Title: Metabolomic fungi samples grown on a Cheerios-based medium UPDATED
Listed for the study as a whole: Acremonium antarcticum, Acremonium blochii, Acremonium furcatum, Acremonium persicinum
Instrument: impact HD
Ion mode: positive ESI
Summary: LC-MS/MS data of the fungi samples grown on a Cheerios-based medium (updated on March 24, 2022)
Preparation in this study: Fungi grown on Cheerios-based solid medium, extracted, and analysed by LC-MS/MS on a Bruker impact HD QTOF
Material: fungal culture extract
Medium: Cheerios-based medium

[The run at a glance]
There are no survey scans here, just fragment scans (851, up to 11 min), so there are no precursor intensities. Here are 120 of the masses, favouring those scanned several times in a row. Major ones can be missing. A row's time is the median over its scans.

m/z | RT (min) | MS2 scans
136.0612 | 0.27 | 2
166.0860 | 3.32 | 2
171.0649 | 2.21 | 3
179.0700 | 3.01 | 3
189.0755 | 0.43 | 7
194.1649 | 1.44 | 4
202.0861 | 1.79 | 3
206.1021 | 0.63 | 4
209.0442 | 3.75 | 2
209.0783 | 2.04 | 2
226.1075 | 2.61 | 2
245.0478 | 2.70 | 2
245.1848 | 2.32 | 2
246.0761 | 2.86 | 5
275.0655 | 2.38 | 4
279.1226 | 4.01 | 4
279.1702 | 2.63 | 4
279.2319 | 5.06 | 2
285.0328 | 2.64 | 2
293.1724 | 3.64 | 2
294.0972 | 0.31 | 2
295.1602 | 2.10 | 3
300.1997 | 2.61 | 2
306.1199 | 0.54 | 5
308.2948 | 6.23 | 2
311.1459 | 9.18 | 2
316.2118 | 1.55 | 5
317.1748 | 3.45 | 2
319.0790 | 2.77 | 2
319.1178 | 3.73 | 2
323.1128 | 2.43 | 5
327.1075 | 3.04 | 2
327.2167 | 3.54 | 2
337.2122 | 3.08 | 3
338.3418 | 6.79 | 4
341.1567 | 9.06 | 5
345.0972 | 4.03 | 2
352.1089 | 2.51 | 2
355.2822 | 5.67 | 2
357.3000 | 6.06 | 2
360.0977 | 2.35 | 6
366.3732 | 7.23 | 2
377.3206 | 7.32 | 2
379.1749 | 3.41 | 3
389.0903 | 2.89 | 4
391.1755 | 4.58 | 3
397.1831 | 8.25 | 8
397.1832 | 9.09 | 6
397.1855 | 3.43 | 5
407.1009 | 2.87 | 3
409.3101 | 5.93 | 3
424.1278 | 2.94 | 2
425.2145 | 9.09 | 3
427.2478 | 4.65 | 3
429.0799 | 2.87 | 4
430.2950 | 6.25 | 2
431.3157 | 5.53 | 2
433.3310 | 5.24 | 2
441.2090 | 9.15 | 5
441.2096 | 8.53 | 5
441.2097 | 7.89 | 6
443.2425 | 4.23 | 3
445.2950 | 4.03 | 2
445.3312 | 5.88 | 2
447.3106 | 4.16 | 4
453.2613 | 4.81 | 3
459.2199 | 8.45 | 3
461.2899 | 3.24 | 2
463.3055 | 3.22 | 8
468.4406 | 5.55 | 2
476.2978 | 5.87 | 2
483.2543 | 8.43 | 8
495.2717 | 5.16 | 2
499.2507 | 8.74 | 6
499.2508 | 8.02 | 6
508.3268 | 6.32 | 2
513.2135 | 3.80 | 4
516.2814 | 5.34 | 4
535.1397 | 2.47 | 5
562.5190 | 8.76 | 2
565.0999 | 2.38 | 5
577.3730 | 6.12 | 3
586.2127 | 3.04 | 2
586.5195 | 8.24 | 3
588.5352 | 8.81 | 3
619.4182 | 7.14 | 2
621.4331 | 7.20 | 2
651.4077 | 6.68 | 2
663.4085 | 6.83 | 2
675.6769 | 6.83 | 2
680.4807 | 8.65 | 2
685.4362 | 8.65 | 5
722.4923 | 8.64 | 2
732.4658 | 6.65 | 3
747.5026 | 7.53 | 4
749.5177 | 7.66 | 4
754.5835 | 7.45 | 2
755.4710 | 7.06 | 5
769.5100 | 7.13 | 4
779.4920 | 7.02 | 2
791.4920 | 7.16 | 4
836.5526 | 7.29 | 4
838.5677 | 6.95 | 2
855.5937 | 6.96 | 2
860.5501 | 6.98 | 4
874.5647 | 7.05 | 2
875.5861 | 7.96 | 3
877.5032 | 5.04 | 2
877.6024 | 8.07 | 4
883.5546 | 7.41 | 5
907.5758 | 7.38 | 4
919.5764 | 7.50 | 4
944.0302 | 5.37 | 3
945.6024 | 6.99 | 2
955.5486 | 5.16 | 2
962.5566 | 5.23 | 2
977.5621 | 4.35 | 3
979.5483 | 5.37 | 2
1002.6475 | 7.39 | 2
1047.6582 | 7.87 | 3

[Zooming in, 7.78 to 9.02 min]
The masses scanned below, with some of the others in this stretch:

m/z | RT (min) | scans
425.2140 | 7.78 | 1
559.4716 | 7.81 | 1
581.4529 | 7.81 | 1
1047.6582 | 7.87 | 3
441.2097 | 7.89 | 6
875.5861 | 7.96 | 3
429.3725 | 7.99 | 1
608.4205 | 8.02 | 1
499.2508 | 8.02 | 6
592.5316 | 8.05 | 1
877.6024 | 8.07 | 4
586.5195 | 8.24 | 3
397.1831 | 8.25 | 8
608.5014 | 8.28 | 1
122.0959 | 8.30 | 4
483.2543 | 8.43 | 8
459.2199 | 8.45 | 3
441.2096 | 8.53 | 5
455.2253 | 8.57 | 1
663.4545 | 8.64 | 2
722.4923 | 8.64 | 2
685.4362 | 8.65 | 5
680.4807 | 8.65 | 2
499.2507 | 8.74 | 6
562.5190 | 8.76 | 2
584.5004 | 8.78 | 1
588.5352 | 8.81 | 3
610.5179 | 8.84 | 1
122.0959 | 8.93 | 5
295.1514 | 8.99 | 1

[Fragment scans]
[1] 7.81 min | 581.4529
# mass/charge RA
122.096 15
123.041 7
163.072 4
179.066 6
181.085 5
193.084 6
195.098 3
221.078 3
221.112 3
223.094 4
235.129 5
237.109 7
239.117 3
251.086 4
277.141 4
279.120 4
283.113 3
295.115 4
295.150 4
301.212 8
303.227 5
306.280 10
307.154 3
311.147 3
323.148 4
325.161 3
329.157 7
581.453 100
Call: Ion formula probably C36H62NaO4+. This scan alone may not settle the call.

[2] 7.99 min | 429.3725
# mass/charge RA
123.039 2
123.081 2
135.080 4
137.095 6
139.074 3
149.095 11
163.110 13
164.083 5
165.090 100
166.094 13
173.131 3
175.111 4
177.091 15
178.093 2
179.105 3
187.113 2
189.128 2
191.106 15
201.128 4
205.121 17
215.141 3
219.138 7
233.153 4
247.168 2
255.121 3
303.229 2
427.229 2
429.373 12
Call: Likely formula C29H48O2 ([M+H]+, ion C29H49O2+). Class: Prenol lipids.
Peaks: 429.373: C29H49O2+ precursor | 233.153: C15H21O2+ | 219.138: C14H19O2+ | 205.121: C13H17O2+ | 191.106: C12H15O2+ | 177.091: C11H13O2+ | 165.090: C10H13O2+ | 163.110: C11H15O+ | 149.095: C10H13O+ | 137.095: C9H13O+ | 135.080: C9H11O+

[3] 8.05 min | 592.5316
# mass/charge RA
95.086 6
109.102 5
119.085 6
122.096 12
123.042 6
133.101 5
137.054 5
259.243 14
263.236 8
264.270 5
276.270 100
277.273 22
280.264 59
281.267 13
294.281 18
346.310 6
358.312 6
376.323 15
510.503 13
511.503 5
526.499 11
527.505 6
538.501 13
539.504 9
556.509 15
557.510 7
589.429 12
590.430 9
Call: Mass differences fit 2 H2O to 556.509. Small ions: 133.101 C10H13+, 122.096 C8H12N+, 119.085 C9H11+, 95.086 C7H11+.

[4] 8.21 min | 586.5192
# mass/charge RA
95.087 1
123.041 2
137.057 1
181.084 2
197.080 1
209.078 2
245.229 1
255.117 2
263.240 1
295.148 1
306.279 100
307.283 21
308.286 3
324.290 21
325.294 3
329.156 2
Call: Likely formula C38H67NO3 ([M+H]+, ion C38H68NO3+).
Structure candidates for C38H67NO3 [M+H]+, most likely first: CCCCCC=CCC=CCCCCCCCC(=O)NCCOC(=O)CCCCCCCC=CCC=CCCCCC (in silico) (0.18) | CCCCCC=CCC=CCCCCCCCC(=O)N(CCO)C(=O)CCCCCCCC=CCC=CCCCCC (0.04) | something else (0.78)
Peaks: 324.290: C20H38NO2+ | 306.279: C20H36NO+

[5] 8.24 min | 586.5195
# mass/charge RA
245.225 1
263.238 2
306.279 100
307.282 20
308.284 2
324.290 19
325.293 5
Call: Likely formula C38H67NO3 ([M+H]+, ion C38H68NO3+). Class: Fatty Acyls.
Structure candidates for C38H67NO3 [M+H]+, most likely first: CCCCCC=CCC=CCCCCCCCC(=O)NCCOC(=O)CCCCCCCC=CCC=CCCCCC (in silico) (0.18) | CCCCCC=CCC=CCCCCCCCC(=O)N(CCO)C(=O)CCCCCCCC=CCC=CCCCCC (0.04) | something else (0.78)
Peaks: 324.290: C20H38NO2+ | 306.279: C20H36NO+

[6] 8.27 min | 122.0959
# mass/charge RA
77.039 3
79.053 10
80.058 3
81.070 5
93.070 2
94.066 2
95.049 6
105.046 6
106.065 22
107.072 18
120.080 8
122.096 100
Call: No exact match. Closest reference: 3,5-Dimethylpyridine, Cc1cncc(C)c1 ([M+H]+ 108.0808), shifted by +14.0157 (+CH2). Formula C8H11N, [M+H]+. Probably one more CH2 (methylated form or homolog); the site is not known. The link is tentative.
Peaks: 122.096: C8H12N+ precursor | 107.072: C7H9N+• | 106.065: C7H8N+ (loss of CH4) | 93.070: C7H9+ (loss of CH3N) | 81.070: C6H9+ (loss of C2H3N) | 79.053: C6H7+ (loss of C2H5N) | 77.039: C6H5+ (loss of C2H7N)

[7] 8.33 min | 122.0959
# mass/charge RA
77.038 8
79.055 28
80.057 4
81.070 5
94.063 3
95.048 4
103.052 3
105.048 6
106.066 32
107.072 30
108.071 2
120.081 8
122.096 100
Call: Ion formula C8H12N+; adduct and structure open.
Peaks: 122.096: C8H12N+ precursor | 107.072: C7H9N+• | 106.066: C7H8N+ (loss of CH4) | 81.070: C6H9+ (loss of C2H3N) | 79.055: C6H7+ (loss of C2H5N) | 77.038: C6H5+ (loss of C2H7N)

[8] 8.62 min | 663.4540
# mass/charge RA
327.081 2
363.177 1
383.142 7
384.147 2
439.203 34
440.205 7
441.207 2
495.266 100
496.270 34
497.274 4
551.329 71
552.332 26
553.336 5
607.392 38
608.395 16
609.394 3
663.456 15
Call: C42H63O4P, seen as [M+H]+. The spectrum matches Tris(2,4-di-tert-butylphenyl)phosphate, CC(C)(C)c1ccc(OP(=O)(Oc2ccc(C(C)(C)C)cc2C(C)(C)C)Oc2ccc(C(C)(C)C)cc2C(C)(C)C)c(C(C)(C)C)c1 (MSI level 2). Class: Organic acids and derivatives > Organic phosphoric acids and derivatives.
Peaks: 663.456: C42H64O4P+ precursor | 607.392: C38H56O4P+ (loss of C4H8) | 551.329: C34H48O4P+ | 495.266: C30H40O4P+ | 439.203: C26H32O4P+

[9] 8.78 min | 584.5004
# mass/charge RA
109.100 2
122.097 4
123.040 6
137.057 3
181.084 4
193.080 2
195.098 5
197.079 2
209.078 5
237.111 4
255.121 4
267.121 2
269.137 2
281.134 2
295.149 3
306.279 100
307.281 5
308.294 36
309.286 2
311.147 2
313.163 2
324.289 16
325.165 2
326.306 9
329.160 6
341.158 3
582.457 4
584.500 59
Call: Ion formula C36H67NNaO3+; adduct and structure open. Another ion of the same compound would help confirm this.
Peaks: 584.500: C36H67NNaO3+ precursor | 326.306: C20H40NO2+ | 324.289: C20H38NO2+ | 308.294: C20H38NO+ | 306.279: C20H36NO+ | 195.098: C9H16NaO3+ | 123.040: C5H8NaO2+

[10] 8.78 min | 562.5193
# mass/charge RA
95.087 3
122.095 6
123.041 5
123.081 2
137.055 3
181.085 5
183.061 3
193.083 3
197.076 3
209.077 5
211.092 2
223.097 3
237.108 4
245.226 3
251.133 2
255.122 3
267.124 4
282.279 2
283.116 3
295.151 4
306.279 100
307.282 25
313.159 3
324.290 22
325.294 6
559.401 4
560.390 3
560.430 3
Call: Ion formula C36H68NO3+; adduct and structure open.
Structure candidates for C36H67NO3 [M+H]+, most likely first: CCCCCC=CCC=CCCCCCCCC(=O)NCCOC(=O)CCCCCCCCCCCCCCC (in silico) (0.09) | 2-(hexadecanoylamino)ethyl (9Z,12Z)-octadeca-9,12-dienoate, CCCCCC=CCC=CCCCCCCCC(=O)OCCNC(=O)CCCCCCCCCCCCCCC (0.08) | N-hexadecanoyl-N-(2-hydroxyethyl)octadeca-9,12-dienamide, CCCCCC=CCC=CCCCCCCCC(=O)N(CCO)C(=O)CCCCCCCCCCCCCCC (0.04) | something else (0.79)
Peaks: 324.290: C20H38NO2+ | 306.279: C20H36NO+ | 181.085: C10H13O3+ | 122.095: C8H12N+

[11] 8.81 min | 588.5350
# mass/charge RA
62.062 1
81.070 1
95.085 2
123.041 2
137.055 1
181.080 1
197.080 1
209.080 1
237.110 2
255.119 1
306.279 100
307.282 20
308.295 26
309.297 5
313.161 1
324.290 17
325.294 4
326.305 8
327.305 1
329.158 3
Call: Likely formula C38H69NO3 ([M+H]+, ion C38H70NO3+).
Structure candidates for C38H69NO3 [M+H]+, most likely first: CCCCCC=CCC=CCCCCCCCC(=O)NCCOC(=O)CCCCCCCC=CCCCCCCCC (in silico) (0.19) | something else (0.81)
Peaks: 326.305: C20H40NO2+ | 324.290: C20H38NO2+ | 308.295: C20H38NO+ | 306.279: C20H36NO+

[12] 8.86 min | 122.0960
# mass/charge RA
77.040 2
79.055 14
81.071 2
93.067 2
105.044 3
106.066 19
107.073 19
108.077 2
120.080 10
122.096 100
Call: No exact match. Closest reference: 3,5-Dimethylpyridine, Cc1cncc(C)c1 ([M+H]+ 108.0808), shifted by +14.0157 (+CH2). Ion C8H12N+, neutral C8H11N. Suggests one more CH2 (methylated form or homolog). The link is tentative.
Peaks: 122.096: C8H12N+ precursor | 107.073: C7H9N+• | 106.066: C7H8N+ (loss of CH4) | 79.055: C6H7+ (loss of C2H5N)

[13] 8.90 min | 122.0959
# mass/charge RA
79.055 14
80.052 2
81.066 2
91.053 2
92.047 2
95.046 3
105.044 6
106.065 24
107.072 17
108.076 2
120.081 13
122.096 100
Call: Ion formula C8H12N+; adduct and structure open.
Peaks: 122.096: C8H12N+ precursor | 107.072: C7H9N+• | 106.065: C7H8N+ (loss of CH4) | 91.053: C7H7+ (loss of CH5N) | 79.055: C6H7+ (loss of C2H5N)

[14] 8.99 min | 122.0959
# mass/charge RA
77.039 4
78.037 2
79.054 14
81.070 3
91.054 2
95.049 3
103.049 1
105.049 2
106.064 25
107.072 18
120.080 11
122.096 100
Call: Ion formula C8H12N+; adduct and structure open.
Peaks: 122.096: C8H12N+ precursor | 107.072: C7H9N+• | 106.064: C7H8N+ (loss of CH4) | 91.054: C7H7+ (loss of CH5N) | 81.070: C6H9+ (loss of C2H3N) | 79.054: C6H7+ (loss of C2H5N) | 77.039: C6H5+ (loss of C2H7N)

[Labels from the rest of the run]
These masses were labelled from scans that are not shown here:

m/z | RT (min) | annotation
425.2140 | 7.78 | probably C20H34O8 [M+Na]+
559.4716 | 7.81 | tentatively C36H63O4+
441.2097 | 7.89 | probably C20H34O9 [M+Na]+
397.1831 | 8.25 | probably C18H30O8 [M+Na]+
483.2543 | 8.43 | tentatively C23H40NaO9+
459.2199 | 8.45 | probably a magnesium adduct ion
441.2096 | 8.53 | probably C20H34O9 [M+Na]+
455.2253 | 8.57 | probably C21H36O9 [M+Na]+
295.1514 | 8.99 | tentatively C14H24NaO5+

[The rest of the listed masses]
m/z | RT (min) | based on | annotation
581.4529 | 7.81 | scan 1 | tentatively C36H62NaO4+
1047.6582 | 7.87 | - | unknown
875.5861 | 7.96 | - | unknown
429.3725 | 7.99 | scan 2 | probably C29H48O2 [M+H]+
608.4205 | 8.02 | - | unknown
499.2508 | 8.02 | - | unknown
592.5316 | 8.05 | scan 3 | unknown
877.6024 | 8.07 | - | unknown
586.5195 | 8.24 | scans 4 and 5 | probably C38H67NO3 [M+H]+
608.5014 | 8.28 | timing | probably [M+Na]+ of the molecule that gives 586.5195 (C38H67NO3)
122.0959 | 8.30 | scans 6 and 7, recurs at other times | probably C8H11N [M+H]+ (perhaps background, or a peak's tail)
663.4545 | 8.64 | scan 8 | putatively Tris(2,4-di-tert-butylphenyl)phosphate, C42H63O4P [M+H]+, usually a lab contaminant
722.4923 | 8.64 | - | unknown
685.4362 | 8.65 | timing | probably [M+Na]+ of the molecule that gives 663.4545 (putatively Tris(2,4-di-tert-butylphenyl)phosphate), usually a lab contaminant
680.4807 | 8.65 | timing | probably [M+NH4]+ of the molecule that gives 663.4545 (putatively Tris(2,4-di-tert-butylphenyl)phosphate), usually a lab contaminant
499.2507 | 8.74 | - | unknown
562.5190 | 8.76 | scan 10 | C36H68NO3+
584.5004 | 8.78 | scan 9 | probably C36H67NNaO3+
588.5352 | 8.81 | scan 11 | probably C38H69NO3 [M+H]+
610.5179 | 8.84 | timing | probably [M+Na]+ of the molecule that gives 588.5352 (C38H69NO3)
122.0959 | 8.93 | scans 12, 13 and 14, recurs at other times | probably C8H11N [M+H]+ (perhaps background, or a peak's tail)

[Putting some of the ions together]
- At 8.24 min, 2 masses probably come from one molecule, C38H67NO3: 586.5195 [M+H]+ and 608.5014 [M+Na]+.
- At 8.64 min, 3 masses probably come from one molecule, putatively Tris(2,4-di-tert-butylphenyl)phosphate (C42H63O4P), usually a lab contaminant: 663.4545 [M+H]+, 685.4362 [M+Na]+ and 680.4807 [M+NH4]+.
- At 8.81 min, 2 masses probably come from one molecule, C38H69NO3: 588.5352 [M+H]+ and 610.5179 [M+Na]+.